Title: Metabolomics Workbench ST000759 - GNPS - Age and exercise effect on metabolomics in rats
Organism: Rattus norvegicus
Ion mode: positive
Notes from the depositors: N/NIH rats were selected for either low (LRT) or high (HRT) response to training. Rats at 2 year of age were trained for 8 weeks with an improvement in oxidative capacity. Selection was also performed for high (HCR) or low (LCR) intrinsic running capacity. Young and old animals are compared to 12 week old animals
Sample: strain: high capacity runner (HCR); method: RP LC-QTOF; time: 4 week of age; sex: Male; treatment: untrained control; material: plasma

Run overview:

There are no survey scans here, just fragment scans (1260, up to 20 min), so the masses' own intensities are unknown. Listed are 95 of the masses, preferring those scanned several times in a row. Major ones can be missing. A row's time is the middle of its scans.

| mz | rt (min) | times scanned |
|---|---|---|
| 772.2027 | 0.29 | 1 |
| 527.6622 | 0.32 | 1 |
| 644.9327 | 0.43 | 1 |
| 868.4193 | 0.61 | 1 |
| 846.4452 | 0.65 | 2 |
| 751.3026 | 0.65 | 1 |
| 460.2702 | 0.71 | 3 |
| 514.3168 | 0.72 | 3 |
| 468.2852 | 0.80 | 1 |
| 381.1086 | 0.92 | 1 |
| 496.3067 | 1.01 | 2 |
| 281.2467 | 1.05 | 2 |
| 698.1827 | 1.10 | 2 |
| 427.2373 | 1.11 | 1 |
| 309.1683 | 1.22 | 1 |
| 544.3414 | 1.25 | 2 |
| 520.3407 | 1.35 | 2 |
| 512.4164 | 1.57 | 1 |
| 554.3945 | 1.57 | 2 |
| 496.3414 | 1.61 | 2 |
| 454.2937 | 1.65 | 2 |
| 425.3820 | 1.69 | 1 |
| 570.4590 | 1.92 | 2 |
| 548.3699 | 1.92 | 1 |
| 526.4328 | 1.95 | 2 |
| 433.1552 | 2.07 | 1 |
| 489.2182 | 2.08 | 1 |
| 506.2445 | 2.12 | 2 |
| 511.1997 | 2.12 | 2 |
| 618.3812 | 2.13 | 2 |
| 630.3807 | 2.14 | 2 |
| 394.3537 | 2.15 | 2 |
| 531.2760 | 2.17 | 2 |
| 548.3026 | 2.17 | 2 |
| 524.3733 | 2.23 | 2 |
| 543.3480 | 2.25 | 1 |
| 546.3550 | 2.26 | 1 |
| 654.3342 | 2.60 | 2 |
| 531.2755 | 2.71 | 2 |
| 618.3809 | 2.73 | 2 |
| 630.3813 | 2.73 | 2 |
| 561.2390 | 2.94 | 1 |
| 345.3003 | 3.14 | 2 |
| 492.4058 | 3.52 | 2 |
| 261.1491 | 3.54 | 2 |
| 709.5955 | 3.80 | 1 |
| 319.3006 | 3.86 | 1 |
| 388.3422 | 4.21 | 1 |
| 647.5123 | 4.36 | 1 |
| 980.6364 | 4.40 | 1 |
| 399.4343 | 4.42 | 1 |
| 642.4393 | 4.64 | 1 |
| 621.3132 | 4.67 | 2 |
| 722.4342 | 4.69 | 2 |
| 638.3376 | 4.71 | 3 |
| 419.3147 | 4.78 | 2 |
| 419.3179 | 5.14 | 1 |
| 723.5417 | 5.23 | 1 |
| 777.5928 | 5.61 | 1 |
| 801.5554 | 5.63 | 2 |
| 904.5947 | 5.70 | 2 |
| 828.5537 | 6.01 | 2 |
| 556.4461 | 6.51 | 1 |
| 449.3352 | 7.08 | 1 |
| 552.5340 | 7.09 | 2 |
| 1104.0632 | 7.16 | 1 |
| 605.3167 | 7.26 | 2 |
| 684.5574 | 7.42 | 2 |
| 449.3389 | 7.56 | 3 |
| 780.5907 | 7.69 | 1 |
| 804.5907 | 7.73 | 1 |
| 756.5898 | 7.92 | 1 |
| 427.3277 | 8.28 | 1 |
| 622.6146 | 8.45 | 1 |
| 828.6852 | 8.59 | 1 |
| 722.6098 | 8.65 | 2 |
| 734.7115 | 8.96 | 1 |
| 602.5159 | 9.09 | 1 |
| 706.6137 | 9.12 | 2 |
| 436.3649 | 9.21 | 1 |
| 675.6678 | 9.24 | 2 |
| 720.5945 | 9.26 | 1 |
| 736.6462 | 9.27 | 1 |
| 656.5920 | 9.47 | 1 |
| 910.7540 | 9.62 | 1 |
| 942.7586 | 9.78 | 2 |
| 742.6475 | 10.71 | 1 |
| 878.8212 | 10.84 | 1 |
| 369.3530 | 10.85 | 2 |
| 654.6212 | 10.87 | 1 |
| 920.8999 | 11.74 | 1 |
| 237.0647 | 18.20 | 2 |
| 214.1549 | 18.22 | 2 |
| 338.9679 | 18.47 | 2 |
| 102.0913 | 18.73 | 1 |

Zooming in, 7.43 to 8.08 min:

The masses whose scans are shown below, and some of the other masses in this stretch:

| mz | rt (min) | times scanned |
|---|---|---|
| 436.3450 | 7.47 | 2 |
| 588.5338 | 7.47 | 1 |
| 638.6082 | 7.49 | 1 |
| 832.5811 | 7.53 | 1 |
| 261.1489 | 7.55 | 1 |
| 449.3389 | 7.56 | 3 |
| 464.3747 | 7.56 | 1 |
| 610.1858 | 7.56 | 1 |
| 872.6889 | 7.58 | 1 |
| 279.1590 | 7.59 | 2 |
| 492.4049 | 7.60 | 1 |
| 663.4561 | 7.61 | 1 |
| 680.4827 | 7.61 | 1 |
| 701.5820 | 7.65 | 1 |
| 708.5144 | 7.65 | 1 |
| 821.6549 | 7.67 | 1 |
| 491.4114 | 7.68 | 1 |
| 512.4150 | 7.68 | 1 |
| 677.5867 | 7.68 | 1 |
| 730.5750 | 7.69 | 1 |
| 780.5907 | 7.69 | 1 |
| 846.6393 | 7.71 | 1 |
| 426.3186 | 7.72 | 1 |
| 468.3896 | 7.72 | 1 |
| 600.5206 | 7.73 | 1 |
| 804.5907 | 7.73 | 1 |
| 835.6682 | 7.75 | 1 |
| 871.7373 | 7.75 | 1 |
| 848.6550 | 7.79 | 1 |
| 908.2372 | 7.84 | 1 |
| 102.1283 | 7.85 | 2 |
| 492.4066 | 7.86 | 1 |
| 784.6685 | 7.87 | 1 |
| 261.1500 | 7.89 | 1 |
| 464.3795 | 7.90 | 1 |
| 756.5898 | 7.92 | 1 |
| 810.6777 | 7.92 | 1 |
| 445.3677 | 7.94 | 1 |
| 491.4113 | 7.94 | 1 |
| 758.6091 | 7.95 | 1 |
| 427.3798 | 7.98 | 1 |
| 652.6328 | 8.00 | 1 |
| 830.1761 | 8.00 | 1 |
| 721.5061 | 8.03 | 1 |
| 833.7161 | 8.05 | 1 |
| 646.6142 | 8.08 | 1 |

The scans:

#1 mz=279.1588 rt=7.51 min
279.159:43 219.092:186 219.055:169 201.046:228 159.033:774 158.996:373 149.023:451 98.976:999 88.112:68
Reads as calcium adduct ion (CaC10H27N2O4+).

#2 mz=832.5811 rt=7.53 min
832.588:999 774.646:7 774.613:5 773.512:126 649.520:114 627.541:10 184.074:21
Likely formula C46H84NO8P ([M+Na]+, ion C46H84NNaO8P+). Class: Glycerophospholipids.
Assigned peaks: 832.588 = precursor; 773.512 = C43H75NaO8P+ loss of C3H9N

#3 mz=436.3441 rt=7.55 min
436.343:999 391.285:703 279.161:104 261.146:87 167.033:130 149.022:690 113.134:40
Tentative composition C26H46NO4+. The call may need more than this one scan.
Assigned peaks: 436.343 = precursor; 391.285 = C24H39O4+ loss of C2H7N; 279.161 = C16H23O4+ loss of C10H23N; 167.033 = C8H7O4+

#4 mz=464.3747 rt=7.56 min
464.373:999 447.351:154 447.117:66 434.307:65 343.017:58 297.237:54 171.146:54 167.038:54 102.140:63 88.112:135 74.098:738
Tentative composition C28H50NO4+. This scan alone may not settle the call.

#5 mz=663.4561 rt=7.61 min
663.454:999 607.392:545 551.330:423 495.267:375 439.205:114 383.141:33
Putatively Tris(2,4-di-tert-butylphenyl)phosphate (C42H63O4P, [M+H]+): CC(C)(C)c1ccc(OP(=O)(Oc2ccc(C(C)(C)C)cc2C(C)(C)C)Oc2ccc(C(C)(C)C)cc2C(C)(C)C)c(C(C)(C)C)c1. Compound class: Organic phosphoric acids and derivatives.
Assigned peaks: 663.454 = precursor; 607.392 = C38H56O4P+ loss of C4H8; 551.330 = C34H48O4P+ loss of C8H16; 495.267 = C30H40O4P+ loss of C12H24; 439.205 = C26H32O4P+; 383.141 = C22H24O4P+

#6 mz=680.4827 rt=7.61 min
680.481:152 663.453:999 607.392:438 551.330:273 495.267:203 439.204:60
Elutes with scan 5, and the two masses fit one molecule, C42H63O4P, as [M+H]+ there and [M+NH4]+ here. [M+NH4]+ of C42H63O4P, probably Tris(2,4-di-tert-butylphenyl)phosphate, CC(C)(C)c1ccc(OP(=O)(Oc2ccc(C(C)(C)C)cc2C(C)(C)C)Oc2ccc(C(C)(C)C)cc2C(C)(C)C)c(C(C)(C)C)c1. Class: Organic phosphoric acids and derivatives.
Assigned peaks: 680.481 = precursor; 663.453 = C42H64O4P+ loss of NH3; 607.392 = C38H56O4P+ loss of C4H11N; 551.330 = C34H48O4P+ loss of C8H19N; 495.267 = C30H40O4P+ loss of C12H27N; 439.204 = C26H32O4P+
Candidates for C42H63O4P [M+NH4]+, with the chance of each: 73% Tris(2,4-di-tert-butylphenyl)phosphate, CC(C)(C)c1ccc(OP(=O)(Oc2ccc(C(C)(C)C)cc2C(C)(C)C)Oc2ccc(C(C)(C)C)cc2C(C)(C)C)c(C(C)(C)C)c1; 4% tris(3,5-ditert-butylphenyl) phosphate, CC(C)(C)c1cc(OP(=O)(Oc2cc(C(C)(C)C)cc(C(C)(C)C)c2)Oc2cc(C(C)(C)C)cc(C(C)(C)C)c2)cc(C(C)(C)C)c1; 23% other

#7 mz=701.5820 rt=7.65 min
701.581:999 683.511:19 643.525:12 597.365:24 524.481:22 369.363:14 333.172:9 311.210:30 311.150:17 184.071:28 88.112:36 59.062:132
Tentative composition C43H77N2O5+. This ion alone may not settle the call.

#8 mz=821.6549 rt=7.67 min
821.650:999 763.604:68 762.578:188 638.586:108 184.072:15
Likely the lipid SM 41:2;O2 (C46H91N2O6P, [M+Na]+).
Assigned peaks: 821.650 = precursor; 762.578 = C43H82NNaO6P+ loss of C3H9N

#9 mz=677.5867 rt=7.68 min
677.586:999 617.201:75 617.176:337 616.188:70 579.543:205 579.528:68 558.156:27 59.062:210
Tentative composition C41H77N2O5+. This ion alone may not settle the call.

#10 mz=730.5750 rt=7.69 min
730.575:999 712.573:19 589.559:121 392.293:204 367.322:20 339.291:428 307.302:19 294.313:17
Tentatively the lipid PE O-36:2 (C41H80NO7P, [M+H]+).
Assigned peaks: 730.575 = precursor; 589.559 = C39H73O3+ loss of C2H8NO4P; 367.322 = C23H43O3+; 339.291 = C21H39O3+; 307.302 = C21H39O+

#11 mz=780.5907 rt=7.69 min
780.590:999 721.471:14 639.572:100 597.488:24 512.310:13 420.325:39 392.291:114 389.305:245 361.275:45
Tentatively the lipid PE O-40:5 (C45H82NO7P, [M+H]+).
Assigned peaks: 780.590 = precursor; 639.572 = C43H75O3+ loss of C2H8NO4P; 392.291 = C20H43NO4P+; 389.305 = C25H41O3+; 361.275 = C23H37O3+

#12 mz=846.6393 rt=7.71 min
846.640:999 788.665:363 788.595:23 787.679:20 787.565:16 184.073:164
Tentative composition C50H89NO7P+. This scan alone may not settle the call.

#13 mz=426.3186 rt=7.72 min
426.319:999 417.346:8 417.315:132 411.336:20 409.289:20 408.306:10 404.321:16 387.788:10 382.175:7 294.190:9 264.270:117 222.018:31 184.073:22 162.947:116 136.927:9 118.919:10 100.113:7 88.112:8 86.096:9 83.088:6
Fragments with one fitting formula: 100.113 C6H14N+, 88.112 C5H14N+, 86.096 C5H12N+.

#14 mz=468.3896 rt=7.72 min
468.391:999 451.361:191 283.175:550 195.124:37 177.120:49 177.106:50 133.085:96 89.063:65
Tentatively Hexaethylene glycol monododecyl ether, CCCCCCCCCCCCOCCOCCOCCOCCOCCOCCO or a related isomer (C24H50O7, [M+NH4]+). Class: Organooxygen compounds.
Assigned peaks: 468.391 = precursor; 451.361 = C24H51O7+ loss of NH3; 283.175 = C12H27O7+ loss of C12H27N; 195.124 = C8H19O5+
Candidates for C24H50O7 [M+NH4]+, with the chance of each: 27% Hexaethylene glycol monododecyl ether, CCCCCCCCCCCCOCCOCCOCCOCCOCCOCCO; 4% CCCCCCCCCCC(C)OCCOCCOCCOCCOCCOCCO (in silico); 3% CCCCCCCC(CCCC)OCCOCCOCCOCCOCCOCCO; 66% other

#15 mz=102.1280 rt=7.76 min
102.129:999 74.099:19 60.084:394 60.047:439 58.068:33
Tentative composition C6H16N+.

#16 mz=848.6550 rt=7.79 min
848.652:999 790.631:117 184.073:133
Likely formula C50H90NO7P ([M+H]+, ion C50H91NO7P+). This scan alone may not settle the call.
Assigned peaks: 848.652 = precursor; 790.631 = C48H87O6P+•; 184.073 = C5H15NO4P+

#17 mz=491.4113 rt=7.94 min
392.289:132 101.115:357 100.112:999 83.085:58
Fragments with one fitting formula: 100.112 C6H14N+, 83.085 C6H11+.

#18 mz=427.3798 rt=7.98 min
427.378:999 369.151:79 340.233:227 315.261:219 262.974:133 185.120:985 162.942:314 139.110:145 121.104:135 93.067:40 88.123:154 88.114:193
Tentative composition C26H51O4+. The call may need more than this one scan.

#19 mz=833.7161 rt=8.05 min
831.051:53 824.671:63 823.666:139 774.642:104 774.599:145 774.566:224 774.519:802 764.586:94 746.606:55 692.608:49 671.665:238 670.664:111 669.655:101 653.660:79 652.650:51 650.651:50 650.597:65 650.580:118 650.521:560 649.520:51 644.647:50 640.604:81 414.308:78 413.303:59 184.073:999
Neutral losses: C3H9N to 774.642, C6H10O5 to 671.665.

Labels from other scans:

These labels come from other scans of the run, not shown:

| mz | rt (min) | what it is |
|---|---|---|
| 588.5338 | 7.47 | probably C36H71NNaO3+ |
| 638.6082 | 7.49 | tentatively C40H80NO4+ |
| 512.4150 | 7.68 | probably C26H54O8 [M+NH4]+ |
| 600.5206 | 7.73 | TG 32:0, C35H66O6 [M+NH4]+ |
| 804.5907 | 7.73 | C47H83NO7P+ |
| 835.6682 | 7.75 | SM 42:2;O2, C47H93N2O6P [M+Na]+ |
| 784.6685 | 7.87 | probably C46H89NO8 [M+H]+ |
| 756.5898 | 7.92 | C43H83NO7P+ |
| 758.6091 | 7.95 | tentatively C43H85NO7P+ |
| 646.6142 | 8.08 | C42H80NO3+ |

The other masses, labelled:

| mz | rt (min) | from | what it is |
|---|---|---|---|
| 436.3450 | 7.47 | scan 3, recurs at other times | tentatively C26H46NO4+ (perhaps background, or a peak's tail) |
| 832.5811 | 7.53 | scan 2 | probably C46H84NO8P [M+Na]+ |
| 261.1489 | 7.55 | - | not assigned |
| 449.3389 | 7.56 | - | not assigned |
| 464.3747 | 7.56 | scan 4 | tentatively C28H50NO4+ |
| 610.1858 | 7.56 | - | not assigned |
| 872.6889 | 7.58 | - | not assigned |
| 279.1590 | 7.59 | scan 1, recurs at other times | probably a calcium adduct ion (perhaps background, or a peak's tail) |
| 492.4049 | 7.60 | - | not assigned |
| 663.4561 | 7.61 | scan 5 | putatively Tris(2,4-di-tert-butylphenyl)phosphate, C42H63O4P [M+H]+, usually a lab contaminant |
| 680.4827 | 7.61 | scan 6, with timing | probably [M+NH4]+ of the molecule that gives 663.4561 (putatively Tris(2,4-di-tert-butylphenyl)phosphate), usually a lab contaminant |
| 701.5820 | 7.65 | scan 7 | tentatively C43H77N2O5+ |
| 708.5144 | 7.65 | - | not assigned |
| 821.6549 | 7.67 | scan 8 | likely SM 41:2;O2, C46H91N2O6P [M+Na]+ |
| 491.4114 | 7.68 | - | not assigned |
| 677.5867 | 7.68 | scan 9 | tentatively C41H77N2O5+ |
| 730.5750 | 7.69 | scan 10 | tentatively PE O-36:2, C41H80NO7P [M+H]+ |
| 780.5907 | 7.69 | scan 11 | tentatively PE O-40:5, C45H82NO7P [M+H]+ |
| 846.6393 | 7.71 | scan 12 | tentatively C50H89NO7P+ |
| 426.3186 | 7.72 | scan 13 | not assigned |
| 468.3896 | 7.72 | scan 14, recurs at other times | tentatively Hexaethylene glycol monododecyl ether or an isomer, C24H50O7 [M+NH4]+, usually a lab contaminant (perhaps background, or a peak's tail) |
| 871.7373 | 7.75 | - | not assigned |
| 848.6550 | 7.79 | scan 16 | probably C50H90NO7P [M+H]+ |
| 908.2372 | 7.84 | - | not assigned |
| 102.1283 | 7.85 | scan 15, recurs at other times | tentatively C6H16N+ (perhaps background, or a peak's tail) |
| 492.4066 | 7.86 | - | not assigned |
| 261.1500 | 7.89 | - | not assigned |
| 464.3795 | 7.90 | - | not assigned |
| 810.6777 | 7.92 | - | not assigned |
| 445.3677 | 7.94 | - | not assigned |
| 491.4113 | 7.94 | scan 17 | not assigned |
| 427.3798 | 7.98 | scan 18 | tentatively C26H51O4+ |
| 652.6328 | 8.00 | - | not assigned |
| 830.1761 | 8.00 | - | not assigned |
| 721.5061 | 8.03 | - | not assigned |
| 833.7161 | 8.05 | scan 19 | not assigned |

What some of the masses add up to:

- At 7.61 min, 2 masses probably come from one molecule, putatively Tris(2,4-di-tert-butylphenyl)phosphate (C42H63O4P), usually a lab contaminant: 663.4561 [M+H]+ and 680.4827 [M+NH4]+.